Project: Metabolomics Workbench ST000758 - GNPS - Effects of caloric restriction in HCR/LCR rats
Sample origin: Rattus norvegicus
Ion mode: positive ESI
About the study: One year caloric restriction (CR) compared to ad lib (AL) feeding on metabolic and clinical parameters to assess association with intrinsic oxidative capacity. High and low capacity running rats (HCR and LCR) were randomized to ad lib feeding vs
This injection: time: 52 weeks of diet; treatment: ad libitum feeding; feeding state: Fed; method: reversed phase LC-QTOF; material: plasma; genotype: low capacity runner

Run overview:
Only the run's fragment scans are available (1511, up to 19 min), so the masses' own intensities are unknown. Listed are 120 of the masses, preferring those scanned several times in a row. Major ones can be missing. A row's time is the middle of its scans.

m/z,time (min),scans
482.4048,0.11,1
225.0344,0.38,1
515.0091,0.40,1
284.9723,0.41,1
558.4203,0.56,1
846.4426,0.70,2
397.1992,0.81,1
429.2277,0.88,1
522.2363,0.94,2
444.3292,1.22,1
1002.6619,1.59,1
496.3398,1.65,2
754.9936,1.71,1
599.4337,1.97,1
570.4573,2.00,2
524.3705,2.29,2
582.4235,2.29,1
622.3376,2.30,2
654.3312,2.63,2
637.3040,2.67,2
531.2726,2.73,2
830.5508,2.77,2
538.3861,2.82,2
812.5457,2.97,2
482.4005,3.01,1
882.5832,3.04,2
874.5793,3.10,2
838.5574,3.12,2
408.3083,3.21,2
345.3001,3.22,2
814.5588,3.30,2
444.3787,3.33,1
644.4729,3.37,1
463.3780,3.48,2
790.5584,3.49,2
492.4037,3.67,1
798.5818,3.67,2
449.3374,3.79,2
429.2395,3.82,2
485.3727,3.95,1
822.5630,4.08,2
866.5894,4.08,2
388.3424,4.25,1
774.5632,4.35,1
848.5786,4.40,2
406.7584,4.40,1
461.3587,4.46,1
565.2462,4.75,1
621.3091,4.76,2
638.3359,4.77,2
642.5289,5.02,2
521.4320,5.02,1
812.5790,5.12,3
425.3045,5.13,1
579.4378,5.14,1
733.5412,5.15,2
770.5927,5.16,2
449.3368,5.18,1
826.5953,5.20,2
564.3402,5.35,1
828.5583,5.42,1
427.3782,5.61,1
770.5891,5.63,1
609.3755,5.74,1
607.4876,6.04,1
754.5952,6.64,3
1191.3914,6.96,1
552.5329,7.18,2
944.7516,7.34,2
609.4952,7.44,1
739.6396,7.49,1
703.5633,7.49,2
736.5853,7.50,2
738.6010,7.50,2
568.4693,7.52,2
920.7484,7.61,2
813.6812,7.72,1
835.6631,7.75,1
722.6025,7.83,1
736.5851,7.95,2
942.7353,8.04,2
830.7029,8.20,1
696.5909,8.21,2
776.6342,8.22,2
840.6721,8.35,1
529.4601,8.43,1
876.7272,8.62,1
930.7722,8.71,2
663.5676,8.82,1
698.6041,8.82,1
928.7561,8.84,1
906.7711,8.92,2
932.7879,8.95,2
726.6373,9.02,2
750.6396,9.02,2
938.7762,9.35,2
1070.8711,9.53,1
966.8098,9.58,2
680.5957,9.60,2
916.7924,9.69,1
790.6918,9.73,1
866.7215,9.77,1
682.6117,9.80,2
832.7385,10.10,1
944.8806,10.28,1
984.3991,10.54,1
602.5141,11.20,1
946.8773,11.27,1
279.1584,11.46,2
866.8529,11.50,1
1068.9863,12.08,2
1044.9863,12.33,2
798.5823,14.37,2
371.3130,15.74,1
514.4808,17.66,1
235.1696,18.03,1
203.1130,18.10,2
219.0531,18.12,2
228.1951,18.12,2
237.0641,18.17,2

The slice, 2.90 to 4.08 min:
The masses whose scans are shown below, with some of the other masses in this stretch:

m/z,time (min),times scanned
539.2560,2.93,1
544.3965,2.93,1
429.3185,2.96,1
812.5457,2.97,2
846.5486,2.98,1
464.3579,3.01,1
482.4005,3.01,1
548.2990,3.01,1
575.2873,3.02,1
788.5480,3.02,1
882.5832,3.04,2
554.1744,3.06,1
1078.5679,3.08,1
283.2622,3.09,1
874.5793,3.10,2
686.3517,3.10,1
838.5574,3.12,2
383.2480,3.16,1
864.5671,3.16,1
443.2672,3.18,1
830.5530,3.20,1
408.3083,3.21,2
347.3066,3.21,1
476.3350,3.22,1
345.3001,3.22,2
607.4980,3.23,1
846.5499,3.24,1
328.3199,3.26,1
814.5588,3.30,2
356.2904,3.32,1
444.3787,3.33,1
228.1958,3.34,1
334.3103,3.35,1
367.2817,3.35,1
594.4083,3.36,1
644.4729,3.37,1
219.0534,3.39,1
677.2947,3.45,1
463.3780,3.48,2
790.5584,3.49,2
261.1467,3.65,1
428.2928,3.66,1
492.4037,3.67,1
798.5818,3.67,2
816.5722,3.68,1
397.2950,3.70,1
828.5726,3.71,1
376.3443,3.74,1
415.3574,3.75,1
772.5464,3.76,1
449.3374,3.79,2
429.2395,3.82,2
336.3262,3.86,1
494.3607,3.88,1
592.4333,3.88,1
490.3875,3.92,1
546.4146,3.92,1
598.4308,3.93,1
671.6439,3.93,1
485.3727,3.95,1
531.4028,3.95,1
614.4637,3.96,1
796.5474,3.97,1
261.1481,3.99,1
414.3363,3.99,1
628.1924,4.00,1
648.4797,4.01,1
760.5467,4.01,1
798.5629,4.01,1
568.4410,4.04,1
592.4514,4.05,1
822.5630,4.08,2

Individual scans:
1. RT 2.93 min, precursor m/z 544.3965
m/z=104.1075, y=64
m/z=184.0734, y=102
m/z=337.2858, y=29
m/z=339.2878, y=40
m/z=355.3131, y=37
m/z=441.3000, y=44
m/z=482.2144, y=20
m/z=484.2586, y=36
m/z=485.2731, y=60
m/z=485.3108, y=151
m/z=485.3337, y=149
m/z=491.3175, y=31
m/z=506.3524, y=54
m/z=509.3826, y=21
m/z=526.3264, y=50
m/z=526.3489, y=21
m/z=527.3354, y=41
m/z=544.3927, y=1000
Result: By mass alone: 104.1075 C5H14NO+.

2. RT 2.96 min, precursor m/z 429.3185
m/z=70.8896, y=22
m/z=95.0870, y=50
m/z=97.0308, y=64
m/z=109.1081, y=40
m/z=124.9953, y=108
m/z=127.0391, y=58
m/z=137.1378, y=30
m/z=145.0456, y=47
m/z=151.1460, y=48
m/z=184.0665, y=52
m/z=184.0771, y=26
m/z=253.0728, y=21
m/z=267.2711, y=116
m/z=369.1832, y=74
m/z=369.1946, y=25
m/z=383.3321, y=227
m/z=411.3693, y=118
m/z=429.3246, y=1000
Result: Ion formula probably C24H45O6+. A better scan would help confirm this.

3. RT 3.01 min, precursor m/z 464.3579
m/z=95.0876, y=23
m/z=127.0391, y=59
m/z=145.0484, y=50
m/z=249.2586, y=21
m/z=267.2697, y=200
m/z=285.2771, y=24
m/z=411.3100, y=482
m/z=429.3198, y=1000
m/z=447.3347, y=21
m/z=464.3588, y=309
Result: Likely formula C24H46O7 ([M+NH4]+, ion C24H50NO7+).
Fragment ions: 127.0391 C6H7O3+; 267.2697 C18H35O+; 411.3100 C24H43O5+; 429.3198 C24H45O6+; 464.3588 precursor
Ranked candidates for C24H46O7 [M+NH4]+: CCCCCCCCCCCCCCCCCC(=O)OCC1OC(O)C(O)C(O)C1O, p=0.21; CCCCCCCCCCCCCCCCCC(=O)OC1C(O)OC(CO)C(O)C1O, p=0.05; CCCCCCCCCCCCCCCCCC(=O)OC1C(O)C(O)OC(CO)C1O, p=0.04; CCCCCCCCCCCCCCCCCC(=O)OC1C(O)C(O)C(O)C(O)C1O, p=0.04; CCCCCCCCCCCCCCCCCC(=O)OCC(O)C(O)C(O)C(O)C=O, p=0.03; other, p=0.63

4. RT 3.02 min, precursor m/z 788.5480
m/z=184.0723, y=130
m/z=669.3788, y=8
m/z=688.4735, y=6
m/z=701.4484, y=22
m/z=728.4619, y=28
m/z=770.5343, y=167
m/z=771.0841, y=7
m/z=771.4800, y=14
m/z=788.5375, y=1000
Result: Ion formula probably C42H79NO10P+.
Fragment ions: 728.4619 C39H69O10P+•; 770.5343 C42H77NO9P+; 788.5375 precursor

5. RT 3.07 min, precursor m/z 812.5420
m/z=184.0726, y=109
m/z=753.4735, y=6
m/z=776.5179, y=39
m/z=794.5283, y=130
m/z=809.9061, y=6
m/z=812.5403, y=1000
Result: Ion formula probably C44H79NO10P+. A better scan would help confirm this.

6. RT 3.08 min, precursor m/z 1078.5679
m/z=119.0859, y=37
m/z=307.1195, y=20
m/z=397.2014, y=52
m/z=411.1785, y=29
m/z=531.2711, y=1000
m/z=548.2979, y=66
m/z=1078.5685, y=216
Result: Ion formula probably C66H80NO12+. This ion alone may not settle the call. Much of the strong signal is not assigned to this ion.

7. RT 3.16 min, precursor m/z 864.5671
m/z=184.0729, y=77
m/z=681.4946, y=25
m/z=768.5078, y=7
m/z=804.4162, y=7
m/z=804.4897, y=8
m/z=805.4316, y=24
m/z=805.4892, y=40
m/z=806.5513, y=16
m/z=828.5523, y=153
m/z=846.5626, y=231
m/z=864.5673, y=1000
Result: Neutral losses: H2O to 846.5626, 2 H2O to 828.5523.

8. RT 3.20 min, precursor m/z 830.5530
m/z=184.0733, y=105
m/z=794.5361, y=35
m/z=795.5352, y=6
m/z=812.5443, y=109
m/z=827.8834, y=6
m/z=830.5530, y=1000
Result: Ion formula probably C44H81NO11P+. This ion alone may not settle the call.
Fragment ions: 184.0733 C5H15NO4P+; 794.5361 C44H77NO9P+; 812.5443 C44H79NO10P+; 830.5530 precursor

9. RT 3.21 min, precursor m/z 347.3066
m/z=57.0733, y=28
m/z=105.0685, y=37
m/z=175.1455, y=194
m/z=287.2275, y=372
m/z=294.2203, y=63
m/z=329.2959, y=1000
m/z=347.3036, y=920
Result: Ion formula probably C20H41O4+. What was isolated is the M+2 isotope of that ion.

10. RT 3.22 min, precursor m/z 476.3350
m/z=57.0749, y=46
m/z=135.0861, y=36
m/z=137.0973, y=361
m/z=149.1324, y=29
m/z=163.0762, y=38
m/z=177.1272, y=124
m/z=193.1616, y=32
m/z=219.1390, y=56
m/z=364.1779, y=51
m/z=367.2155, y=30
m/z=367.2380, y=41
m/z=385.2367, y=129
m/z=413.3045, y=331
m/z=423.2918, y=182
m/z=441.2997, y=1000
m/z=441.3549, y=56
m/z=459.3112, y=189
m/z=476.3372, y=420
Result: Likely formula C28H42O5 ([M+NH4]+, ion C28H46NO5+).
Fragment ions: 137.0973 C9H13O+; 177.1272 C12H17O+; 219.1390 C14H19O2+; 413.3045 C27H41O3+; 423.2918 C28H39O3+; 441.2997 C28H41O4+; 459.3112 C28H43O5+; 476.3372 precursor

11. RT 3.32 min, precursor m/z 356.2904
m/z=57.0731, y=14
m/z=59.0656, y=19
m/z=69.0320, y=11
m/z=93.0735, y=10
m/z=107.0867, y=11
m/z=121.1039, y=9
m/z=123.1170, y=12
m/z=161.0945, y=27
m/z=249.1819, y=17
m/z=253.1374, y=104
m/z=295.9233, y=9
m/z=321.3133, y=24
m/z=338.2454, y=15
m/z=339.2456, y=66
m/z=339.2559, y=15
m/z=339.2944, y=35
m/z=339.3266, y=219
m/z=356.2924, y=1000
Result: The ion is C22H39NNaO+. This ion alone may not settle the call.

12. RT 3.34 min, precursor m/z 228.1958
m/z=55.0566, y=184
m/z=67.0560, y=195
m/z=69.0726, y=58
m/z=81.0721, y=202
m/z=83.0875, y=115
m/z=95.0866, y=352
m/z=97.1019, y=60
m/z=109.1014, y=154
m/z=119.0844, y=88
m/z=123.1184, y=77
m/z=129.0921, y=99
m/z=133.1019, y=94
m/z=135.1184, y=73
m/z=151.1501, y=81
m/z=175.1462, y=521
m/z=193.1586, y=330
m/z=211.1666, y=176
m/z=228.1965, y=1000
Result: The ion is C13H26NO2+.

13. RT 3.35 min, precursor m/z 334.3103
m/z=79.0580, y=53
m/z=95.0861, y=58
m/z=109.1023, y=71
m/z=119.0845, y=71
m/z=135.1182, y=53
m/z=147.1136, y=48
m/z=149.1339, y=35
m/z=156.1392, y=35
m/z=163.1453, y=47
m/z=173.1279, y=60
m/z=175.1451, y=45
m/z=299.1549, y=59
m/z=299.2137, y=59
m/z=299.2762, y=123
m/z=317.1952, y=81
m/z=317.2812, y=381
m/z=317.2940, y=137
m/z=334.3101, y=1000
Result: Ion formula probably C22H40NO+. A better scan would help confirm this.

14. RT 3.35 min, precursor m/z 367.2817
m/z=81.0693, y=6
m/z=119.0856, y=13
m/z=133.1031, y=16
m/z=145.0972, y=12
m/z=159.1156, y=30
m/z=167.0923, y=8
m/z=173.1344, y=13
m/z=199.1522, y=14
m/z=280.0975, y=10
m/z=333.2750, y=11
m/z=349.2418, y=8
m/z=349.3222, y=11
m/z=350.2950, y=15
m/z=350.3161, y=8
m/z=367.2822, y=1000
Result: Ion formula probably C20H40NaO4+. This ion alone may not settle the call.

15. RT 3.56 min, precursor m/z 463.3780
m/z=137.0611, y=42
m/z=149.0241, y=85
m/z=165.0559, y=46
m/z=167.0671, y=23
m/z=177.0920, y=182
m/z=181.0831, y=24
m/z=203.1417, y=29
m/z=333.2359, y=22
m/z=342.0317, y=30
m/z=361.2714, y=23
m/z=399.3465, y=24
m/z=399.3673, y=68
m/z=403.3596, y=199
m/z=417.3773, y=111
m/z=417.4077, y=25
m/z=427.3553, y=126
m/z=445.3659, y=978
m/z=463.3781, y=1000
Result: Likely formula C29H50O4 ([M+H]+, ion C29H51O4+).
Fragment ions: 137.0611 C8H9O2+; 149.0241 C8H5O3+; 165.0559 C9H9O3+; 177.0920 C11H13O2+; 403.3596 C27H47O2+; 427.3553 C29H47O2+; 445.3659 C29H49O3+; 463.3781 precursor
Ranked candidates for C29H50O4 [M+H]+: CC1=C(C)C(=O)C2(CCC(C)(O)CCCC(C)CCCC(C)CCCC(C)C)OC2(C)C1=O, p=0.12; Alpha-Tocospiro A, CC(=O)C1(O)C(C)=C(C)C(=O)C12CCC(C)(CCCC(C)CCCC(C)CCCC(C)C)O2, p=0.11; CC1=C(CCC(C)(O)CCCC(C)CCCC(C)CCCC(C)C)C(=O)C2(C)OC2(C)C1=O, p=0.11; CC(=O)C12OC(C)(CCCC(C)CCCC(C)CCCC(C)C)CCC1(O)C(=O)C(C)=C2C, p=0.05; CC1=C2CCC(C)(CCCC(C)CCCC(C)CCCC(C)C)OC23OC3(C)C(C)(O)C1=O, p=0.03; other, p=0.58

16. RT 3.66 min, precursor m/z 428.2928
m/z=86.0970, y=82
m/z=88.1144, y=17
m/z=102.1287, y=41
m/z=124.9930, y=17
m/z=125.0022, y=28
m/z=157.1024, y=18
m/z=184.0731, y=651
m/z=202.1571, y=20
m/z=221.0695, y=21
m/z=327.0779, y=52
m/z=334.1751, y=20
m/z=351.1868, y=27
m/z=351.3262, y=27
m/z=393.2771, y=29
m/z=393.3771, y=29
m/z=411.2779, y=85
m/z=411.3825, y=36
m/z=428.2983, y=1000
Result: By mass alone: 102.1287 C6H16N+, 86.0970 C5H12N+.

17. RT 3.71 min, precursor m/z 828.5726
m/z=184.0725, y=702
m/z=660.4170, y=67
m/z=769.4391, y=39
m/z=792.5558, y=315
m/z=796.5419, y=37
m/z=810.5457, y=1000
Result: Ion formula probably C45H83NO10P+.
Fragment ions: 184.0725 C5H15NO4P+; 792.5558 C45H79NO8P+; 810.5457 C45H79O10P+•

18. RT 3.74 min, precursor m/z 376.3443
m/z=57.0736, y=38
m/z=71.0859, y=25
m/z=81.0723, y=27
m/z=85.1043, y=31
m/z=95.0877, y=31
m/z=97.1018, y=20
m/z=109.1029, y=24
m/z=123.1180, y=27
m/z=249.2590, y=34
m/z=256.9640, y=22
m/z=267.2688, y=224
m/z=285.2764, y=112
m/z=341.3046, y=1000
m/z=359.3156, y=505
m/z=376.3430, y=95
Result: Likely formula C21H42O4 ([M+NH4]+, ion C21H46NO4+).
Fragment ions: 267.2688 C18H35O+; 341.3046 C21H41O3+; 359.3156 C21H43O4+; 376.3430 precursor

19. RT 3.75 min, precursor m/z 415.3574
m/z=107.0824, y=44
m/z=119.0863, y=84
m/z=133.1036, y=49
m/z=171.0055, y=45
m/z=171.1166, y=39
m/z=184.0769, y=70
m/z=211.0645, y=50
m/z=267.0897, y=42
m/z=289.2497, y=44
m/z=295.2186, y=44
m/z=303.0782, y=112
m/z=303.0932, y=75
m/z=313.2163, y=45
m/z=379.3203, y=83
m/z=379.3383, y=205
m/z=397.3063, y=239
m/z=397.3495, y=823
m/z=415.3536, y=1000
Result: Neutral losses: H2O to 397.3495, 2 H2O to 379.3383. Tentative formulas, best first: C28H47O2+ 0.93. The first would be C28H46O2 as [M+H]+. Assuming C28H47O2+: fragment formulas: 397.3495 C28H45O+, 379.3383 C28H43+, 171.1166 C13H15+, 119.0863 C9H11+.

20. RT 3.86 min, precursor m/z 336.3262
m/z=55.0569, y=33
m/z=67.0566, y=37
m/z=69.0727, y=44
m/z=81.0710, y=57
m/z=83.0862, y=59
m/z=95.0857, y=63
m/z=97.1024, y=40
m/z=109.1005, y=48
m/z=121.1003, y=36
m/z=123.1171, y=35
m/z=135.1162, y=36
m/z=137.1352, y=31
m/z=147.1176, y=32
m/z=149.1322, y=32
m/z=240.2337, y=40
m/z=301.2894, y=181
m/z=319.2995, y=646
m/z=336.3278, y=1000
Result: The ion is C22H42NO+.
Fragment ions: 81.0710 C6H9+; 83.0862 C6H11+; 95.0857 C7H11+; 97.1024 C7H13+; 109.1005 C8H13+; 121.1003 C9H13+; 123.1171 C9H15+; 135.1162 C10H15+; 147.1176 C11H15+; 149.1322 C11H17+; 240.2337 C15H30NO+; 301.2894 C22H37+; 319.2995 C22H39O+; 336.3278 precursor

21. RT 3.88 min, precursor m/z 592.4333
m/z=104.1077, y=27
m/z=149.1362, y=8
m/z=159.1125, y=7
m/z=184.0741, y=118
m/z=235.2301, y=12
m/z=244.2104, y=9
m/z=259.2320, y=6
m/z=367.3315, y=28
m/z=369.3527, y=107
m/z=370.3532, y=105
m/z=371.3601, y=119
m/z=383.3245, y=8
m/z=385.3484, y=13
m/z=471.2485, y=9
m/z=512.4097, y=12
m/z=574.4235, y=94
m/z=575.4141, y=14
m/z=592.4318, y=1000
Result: Fragments are those of a lysophosphatidylcholine. Mass fits LPC 23:1, C31H62NO7P, as [M+H]+.
Fragment ions: 104.1077 C5H14NO+; 184.0741 C5H15NO4P+; 512.4097 C26H59NO6P+; 574.4235 C31H61NO6P+; 592.4318 precursor

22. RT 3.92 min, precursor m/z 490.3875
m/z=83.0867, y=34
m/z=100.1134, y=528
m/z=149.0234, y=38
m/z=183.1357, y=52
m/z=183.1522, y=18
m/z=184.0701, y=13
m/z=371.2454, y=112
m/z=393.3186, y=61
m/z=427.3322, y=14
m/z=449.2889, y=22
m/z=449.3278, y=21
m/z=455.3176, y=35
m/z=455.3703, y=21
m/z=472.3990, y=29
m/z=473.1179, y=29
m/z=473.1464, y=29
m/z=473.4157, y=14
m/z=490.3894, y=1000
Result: The ion is C30H52NO4+. A better scan would help confirm this.

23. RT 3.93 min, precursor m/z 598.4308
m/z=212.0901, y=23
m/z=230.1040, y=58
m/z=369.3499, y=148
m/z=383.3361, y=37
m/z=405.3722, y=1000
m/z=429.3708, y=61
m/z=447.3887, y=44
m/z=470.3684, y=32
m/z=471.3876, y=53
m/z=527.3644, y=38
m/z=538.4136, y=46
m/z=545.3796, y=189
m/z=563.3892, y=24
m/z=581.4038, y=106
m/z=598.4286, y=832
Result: Likely formula C33H56O8 ([M+NH4]+, ion C33H60NO8+).
Fragment ions: 230.1040 C10H16NO5+; 369.3499 C27H45+; 405.3722 C27H49O2+; 429.3708 C29H49O2+; 538.4136 C31H56NO6+; 581.4038 C33H57O8+; 598.4286 precursor
Ranked candidates for C33H56O8 [M+NH4]+: CCCCCCCCCCCCCCCCCCCCCc1cc(O)cc(OC2OC(C(=O)O)C(O)C(O)C2O)c1 (in silico), p=0.21; other, p=0.79

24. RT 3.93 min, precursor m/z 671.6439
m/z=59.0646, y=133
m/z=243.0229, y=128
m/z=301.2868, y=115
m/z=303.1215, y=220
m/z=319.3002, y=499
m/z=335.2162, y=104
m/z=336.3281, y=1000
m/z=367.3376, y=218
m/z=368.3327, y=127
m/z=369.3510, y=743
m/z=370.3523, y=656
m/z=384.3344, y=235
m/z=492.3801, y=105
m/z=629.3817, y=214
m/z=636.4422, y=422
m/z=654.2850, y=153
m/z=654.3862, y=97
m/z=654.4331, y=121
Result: The ion is C44H83N2O2+. A better scan would help confirm this.
Fragment ions: 301.2868 C17H37N2O2+; 319.3002 C22H39O+; 336.3281 C22H42NO+; 367.3376 C27H43+; 368.3327 C26H42N+; 369.3510 C27H45+

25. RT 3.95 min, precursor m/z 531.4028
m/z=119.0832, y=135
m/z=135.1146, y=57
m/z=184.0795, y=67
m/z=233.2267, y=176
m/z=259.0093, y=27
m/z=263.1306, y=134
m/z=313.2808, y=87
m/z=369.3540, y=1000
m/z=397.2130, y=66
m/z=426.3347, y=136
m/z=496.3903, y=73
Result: Ion formula probably C33H55O5+. A better scan would help confirm this.
Fragment ions: 233.2267 C17H29+; 369.3540 C27H45+
Ranked candidates for C33H54O5 [M+H]+: CC(C)CCCC(C)C1CCC2C3CC=C4CC(OC(=O)CCC(=O)OCCO)CCC4(C)C3CCC12C, p=0.09; CC(C)CCCC(C)C1CCC2C3CC=C4CC(OCCOC(=O)CCC(=O)O)CCC4(C)C3CCC12C, p=0.07; other, p=0.84

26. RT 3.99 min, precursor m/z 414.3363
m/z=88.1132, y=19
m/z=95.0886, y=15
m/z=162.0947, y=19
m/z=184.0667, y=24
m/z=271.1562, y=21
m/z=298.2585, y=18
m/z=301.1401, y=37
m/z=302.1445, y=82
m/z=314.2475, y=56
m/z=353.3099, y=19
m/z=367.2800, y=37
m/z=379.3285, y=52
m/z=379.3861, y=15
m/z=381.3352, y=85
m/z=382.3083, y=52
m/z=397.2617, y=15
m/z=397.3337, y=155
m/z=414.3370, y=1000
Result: Ion formula probably C27H44NO2+.

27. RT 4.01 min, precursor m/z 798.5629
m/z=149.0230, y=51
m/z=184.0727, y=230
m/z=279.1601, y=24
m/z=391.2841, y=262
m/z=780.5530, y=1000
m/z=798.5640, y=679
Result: Likely formula C44H80NO9P ([M+H]+, ion C44H81NO9P+).
Fragment ions: 149.0230 C8H5O3+; 184.0727 C5H15NO4P+; 391.2841 C24H39O4+; 780.5530 C44H79NO8P+; 798.5640 precursor

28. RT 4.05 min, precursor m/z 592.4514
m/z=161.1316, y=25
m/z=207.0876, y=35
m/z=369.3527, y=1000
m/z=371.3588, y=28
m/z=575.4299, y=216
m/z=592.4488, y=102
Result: Ion formula probably C35H62NO6+. Likely class: Steroids and steroid derivatives.
Fragment ions: 369.3527 C27H45+; 575.4299 C35H59O6+
Ranked candidates for C35H58O6 [M+NH4]+: CC(C)CCCC(C)C1CCC2C3CC=C4CC(OC(=O)CCC(=O)OCCOCCO)CCC4(C)C3CCC12C, p=0.10; CC(C)CCCC(C)C1CCC2C3CC=C4CC(OC(=O)OCC5CC(O)CC(O)C5O)CCC4(C)C3CCC12C, p=0.04; other, p=0.86

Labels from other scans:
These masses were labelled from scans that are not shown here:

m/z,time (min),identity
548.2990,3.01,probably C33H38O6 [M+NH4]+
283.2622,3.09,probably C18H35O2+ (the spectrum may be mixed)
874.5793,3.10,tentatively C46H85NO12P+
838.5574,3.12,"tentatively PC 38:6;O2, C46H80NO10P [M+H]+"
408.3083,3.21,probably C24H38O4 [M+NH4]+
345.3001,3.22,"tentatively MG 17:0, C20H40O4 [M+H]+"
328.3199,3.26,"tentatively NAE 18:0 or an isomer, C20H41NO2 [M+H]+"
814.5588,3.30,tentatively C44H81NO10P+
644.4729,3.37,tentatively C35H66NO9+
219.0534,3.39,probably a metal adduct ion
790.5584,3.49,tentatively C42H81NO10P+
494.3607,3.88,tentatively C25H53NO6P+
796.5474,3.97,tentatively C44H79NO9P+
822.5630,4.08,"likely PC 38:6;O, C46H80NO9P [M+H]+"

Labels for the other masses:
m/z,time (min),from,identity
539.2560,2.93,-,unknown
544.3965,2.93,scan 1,unknown
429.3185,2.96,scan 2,tentatively C24H45O6+
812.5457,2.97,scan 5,tentatively C44H79NO10P+
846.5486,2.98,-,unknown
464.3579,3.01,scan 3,probably C24H46O7 [M+NH4]+
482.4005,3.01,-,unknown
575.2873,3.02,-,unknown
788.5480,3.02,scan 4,tentatively C42H79NO10P+
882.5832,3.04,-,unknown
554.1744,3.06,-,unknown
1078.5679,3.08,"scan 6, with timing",probably [2M+NH4]+ of the molecule that gives 548.2990 (C33H38O6)
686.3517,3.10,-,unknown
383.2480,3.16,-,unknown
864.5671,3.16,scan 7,unknown
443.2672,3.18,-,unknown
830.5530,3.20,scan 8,tentatively C44H81NO11P+
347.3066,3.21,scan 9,perhaps an isotope peak of C20H41O4+
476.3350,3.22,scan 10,probably C28H42O5 [M+NH4]+
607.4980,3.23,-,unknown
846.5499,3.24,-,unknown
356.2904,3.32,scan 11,probably C22H39NNaO+
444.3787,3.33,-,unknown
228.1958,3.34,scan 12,probably C13H26NO2+
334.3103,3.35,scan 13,tentatively C22H40NO+
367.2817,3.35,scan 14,tentatively C20H40NaO4+
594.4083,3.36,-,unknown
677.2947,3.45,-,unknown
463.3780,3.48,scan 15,probably C29H50O4 [M+H]+
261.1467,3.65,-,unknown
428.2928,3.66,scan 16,unknown
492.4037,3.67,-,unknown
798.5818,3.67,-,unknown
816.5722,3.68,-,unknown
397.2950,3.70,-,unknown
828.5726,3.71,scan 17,tentatively C45H83NO10P+
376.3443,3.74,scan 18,probably C21H42O4 [M+NH4]+
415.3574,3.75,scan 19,unknown
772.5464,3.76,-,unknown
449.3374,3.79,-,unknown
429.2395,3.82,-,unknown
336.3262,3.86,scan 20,C22H42NO+
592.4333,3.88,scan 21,"LPC 23:1, C31H62NO7P [M+H]+"
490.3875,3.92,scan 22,probably C30H52NO4+
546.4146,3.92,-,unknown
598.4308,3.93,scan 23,probably C33H56O8 [M+NH4]+
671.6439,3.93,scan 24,probably C44H83N2O2+
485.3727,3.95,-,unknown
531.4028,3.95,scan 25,tentatively C33H55O5+
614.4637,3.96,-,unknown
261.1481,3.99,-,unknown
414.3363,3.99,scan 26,tentatively C27H44NO2+
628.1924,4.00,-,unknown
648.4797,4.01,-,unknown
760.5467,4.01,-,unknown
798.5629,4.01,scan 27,probably C44H80NO9P [M+H]+
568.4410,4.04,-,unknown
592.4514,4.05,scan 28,tentatively C35H62NO6+

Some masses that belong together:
- At 3.01 min, 2 masses probably come from one molecule, C33H38O6: 548.2990 [M+NH4]+ and 1078.5679 [2M+NH4]+.